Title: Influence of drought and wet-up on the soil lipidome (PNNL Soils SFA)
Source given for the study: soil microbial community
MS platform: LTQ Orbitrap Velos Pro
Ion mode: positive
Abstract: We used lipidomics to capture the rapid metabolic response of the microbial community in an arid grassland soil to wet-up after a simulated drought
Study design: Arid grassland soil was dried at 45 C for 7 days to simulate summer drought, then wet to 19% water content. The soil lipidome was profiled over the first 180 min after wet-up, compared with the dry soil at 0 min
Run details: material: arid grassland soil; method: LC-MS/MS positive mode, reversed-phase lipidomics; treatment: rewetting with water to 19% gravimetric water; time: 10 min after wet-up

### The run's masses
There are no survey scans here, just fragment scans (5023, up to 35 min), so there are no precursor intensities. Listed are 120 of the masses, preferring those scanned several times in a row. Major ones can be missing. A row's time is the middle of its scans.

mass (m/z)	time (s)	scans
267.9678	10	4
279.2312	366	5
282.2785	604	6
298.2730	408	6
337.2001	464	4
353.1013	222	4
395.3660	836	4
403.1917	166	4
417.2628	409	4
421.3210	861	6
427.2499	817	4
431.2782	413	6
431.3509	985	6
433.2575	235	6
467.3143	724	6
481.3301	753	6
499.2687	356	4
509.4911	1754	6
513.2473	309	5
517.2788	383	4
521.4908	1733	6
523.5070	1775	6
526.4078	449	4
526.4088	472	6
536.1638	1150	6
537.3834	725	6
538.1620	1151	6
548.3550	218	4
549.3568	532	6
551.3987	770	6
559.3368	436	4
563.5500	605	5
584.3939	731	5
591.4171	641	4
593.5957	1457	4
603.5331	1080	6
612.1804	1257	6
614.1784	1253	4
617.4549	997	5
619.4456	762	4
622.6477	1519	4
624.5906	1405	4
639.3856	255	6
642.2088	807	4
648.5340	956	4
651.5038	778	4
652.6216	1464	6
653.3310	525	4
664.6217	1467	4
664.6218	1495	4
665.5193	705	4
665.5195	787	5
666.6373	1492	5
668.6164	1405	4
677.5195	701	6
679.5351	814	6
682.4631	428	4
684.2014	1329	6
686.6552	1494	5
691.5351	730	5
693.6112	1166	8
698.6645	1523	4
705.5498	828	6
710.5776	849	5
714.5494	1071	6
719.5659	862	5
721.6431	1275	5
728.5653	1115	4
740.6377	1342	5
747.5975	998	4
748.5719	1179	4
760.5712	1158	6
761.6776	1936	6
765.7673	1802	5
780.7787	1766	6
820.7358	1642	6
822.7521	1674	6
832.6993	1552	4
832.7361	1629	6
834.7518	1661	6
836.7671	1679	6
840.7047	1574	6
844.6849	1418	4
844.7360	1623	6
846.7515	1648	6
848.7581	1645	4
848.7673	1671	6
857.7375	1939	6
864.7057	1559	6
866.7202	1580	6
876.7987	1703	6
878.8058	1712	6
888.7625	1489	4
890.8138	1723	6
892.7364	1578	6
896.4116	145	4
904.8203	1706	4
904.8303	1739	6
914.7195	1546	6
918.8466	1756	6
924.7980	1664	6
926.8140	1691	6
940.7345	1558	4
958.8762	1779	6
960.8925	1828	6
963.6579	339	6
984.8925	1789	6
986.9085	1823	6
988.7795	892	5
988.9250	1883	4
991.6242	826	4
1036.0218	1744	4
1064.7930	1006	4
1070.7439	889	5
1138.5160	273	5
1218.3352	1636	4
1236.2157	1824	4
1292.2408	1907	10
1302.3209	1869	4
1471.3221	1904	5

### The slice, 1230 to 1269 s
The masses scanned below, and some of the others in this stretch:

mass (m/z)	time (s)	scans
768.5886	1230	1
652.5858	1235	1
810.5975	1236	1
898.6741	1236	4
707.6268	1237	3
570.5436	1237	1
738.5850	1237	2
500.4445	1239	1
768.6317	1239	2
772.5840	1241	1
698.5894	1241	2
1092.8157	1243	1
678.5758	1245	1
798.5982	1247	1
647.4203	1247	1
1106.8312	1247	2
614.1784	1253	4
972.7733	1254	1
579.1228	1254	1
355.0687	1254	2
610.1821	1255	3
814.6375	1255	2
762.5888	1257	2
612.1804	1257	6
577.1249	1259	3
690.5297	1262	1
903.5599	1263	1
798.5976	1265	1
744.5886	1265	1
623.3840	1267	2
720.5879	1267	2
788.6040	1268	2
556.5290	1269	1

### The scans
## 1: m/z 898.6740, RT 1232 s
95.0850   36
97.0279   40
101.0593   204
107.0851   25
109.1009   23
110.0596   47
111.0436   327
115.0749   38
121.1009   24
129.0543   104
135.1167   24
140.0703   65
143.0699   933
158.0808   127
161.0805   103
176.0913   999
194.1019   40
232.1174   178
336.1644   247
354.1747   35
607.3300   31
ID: Low-mass fragments fit 158.0808 C7H12NO3+, 143.0699 C7H11O3+, 140.0703 C7H10NO2+, 129.0543 C6H9O3+, 111.0436 C6H7O2+. No confident formula. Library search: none.

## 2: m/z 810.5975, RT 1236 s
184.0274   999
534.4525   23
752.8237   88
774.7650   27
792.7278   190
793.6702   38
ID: Best ion formula, uncertain: C46H85NO8P+. (p = 0.88).
Peak formulas, by exact mass: 184.0274 = C8H9O3P+•

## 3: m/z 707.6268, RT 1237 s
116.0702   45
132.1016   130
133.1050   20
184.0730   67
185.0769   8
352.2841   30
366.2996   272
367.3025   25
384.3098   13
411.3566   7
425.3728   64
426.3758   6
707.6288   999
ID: Formula candidates: C43H83N2O5+ 0.73. Assuming C43H83N2O5+: fragment formulas: 425.3728 C25H49N2O3+, 384.3098 C22H42NO4+, 366.2996 C22H40NO3+, 352.2841 C21H38NO3+, 132.1016 C6H14NO2+, 116.0702 C5H10NO2+. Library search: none.

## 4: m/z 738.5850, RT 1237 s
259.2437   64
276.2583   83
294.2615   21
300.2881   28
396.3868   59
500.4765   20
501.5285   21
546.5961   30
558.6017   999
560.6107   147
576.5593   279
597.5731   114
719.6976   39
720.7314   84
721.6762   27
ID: Ion formula C43H80NO8+; adduct and structure open. A better scan would help confirm this.

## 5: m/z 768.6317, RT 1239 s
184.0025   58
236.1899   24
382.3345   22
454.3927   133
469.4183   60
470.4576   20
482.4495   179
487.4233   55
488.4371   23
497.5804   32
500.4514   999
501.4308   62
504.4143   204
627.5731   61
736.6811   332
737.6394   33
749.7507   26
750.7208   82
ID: Best ion formula, uncertain: C45H86NO8+. A better scan would help confirm this.

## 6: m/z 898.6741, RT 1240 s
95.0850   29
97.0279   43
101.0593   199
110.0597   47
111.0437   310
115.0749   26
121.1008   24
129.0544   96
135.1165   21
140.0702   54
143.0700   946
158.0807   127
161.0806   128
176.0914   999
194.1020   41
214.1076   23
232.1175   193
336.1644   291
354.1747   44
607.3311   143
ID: Low-mass fragments fit 158.0807 C7H12NO3+, 143.0700 C7H11O3+, 140.0702 C7H10NO2+, 129.0544 C6H9O3+, 111.0437 C6H7O2+, 101.0593 C5H9O2+. No confident formula. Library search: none.

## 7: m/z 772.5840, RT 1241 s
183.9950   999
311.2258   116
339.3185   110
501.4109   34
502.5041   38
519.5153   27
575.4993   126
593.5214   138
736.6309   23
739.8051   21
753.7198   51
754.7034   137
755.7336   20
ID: Best ion formula, uncertain: C43H83NO8P+. A better scan would help confirm this. (p = 0.72).
Peak formulas, by exact mass: 575.4993 = C37H67O4+

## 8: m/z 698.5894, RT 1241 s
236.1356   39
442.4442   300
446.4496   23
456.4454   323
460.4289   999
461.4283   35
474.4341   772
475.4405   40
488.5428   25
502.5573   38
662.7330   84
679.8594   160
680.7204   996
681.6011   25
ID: Ion formula C41H80NO7+; adduct and structure open. A better scan would help confirm this.

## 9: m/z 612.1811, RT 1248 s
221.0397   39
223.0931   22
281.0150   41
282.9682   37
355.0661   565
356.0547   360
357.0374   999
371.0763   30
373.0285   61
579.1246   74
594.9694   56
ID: Reads as siloxane background ion. (p = 0.95)

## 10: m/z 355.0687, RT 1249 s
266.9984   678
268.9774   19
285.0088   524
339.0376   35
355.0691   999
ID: Reads as siloxane background ion. (p = 0.95)

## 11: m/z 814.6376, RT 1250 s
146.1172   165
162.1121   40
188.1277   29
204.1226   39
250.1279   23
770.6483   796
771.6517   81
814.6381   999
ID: Precursor loses CO2 to 770.6483. Low-mass fragments fit 162.1121 C7H16NO3+, 146.1172 C7H16NO2+. No confident formula. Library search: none.

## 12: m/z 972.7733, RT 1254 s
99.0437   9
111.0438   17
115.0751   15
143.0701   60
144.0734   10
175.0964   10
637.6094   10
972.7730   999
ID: Low-mass fragments fit 143.0701 C7H11O3+, 115.0751 C6H11O2+, 111.0438 C6H7O2+, 99.0437 C5H7O2+. No confident formula. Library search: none.

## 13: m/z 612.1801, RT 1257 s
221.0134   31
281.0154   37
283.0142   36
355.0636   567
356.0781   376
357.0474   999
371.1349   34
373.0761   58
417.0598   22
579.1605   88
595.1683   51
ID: Reads as siloxane background ion. A better scan would help confirm this. (p = 0.93)

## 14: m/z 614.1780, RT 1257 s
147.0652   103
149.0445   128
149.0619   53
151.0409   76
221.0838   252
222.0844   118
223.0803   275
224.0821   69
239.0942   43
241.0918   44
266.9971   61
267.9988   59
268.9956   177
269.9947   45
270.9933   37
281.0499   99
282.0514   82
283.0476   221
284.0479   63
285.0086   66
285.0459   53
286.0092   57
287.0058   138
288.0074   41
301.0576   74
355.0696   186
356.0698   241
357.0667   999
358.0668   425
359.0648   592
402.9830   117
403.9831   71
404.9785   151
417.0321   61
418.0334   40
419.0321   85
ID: Formula candidates: C29H32N3O10S+ 0.08. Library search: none.

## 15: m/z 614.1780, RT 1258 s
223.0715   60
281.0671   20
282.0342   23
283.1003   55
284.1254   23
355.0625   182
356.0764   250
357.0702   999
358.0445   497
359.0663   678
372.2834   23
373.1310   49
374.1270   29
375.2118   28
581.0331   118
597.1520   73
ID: Formula candidates: C29H32N3O10S+ 0.29. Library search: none.

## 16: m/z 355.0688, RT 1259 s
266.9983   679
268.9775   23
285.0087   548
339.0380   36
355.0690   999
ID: Reads as siloxane background ion. (p = 0.95)

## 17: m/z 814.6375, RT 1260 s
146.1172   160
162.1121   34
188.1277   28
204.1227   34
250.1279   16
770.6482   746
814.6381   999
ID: Precursor loses CO2 to 770.6482. Low-mass fragments fit 146.1172 C7H16NO2+. No confident formula. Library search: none.

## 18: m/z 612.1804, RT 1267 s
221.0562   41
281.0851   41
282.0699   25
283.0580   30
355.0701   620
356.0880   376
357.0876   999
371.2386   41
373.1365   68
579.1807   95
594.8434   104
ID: Reads as siloxane background ion. A better scan would help confirm this. (p = 0.93)

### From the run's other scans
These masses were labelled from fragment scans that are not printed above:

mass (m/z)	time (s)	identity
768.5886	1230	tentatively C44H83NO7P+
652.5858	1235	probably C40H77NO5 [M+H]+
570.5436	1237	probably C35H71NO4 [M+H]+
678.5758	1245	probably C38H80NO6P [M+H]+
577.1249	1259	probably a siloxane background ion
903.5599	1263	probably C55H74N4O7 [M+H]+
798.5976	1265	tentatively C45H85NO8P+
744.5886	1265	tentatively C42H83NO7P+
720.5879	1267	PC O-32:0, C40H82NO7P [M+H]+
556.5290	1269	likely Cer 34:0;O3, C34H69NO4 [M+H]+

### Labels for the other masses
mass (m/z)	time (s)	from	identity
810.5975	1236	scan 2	tentatively C46H85NO8P+
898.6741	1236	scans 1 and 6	unlabelled
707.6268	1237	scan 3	unlabelled
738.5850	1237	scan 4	probably C43H80NO8+
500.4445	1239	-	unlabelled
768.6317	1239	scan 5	tentatively C45H86NO8+
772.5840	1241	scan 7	tentatively C43H83NO8P+
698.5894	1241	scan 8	probably C41H80NO7+
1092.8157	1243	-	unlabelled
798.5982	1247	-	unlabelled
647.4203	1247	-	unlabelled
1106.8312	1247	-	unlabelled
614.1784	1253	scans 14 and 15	unlabelled
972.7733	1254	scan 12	unlabelled
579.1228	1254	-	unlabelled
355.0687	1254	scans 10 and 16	probably a siloxane background ion
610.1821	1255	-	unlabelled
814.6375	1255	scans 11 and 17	unlabelled
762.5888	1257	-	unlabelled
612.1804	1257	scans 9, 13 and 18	probably a siloxane background ion
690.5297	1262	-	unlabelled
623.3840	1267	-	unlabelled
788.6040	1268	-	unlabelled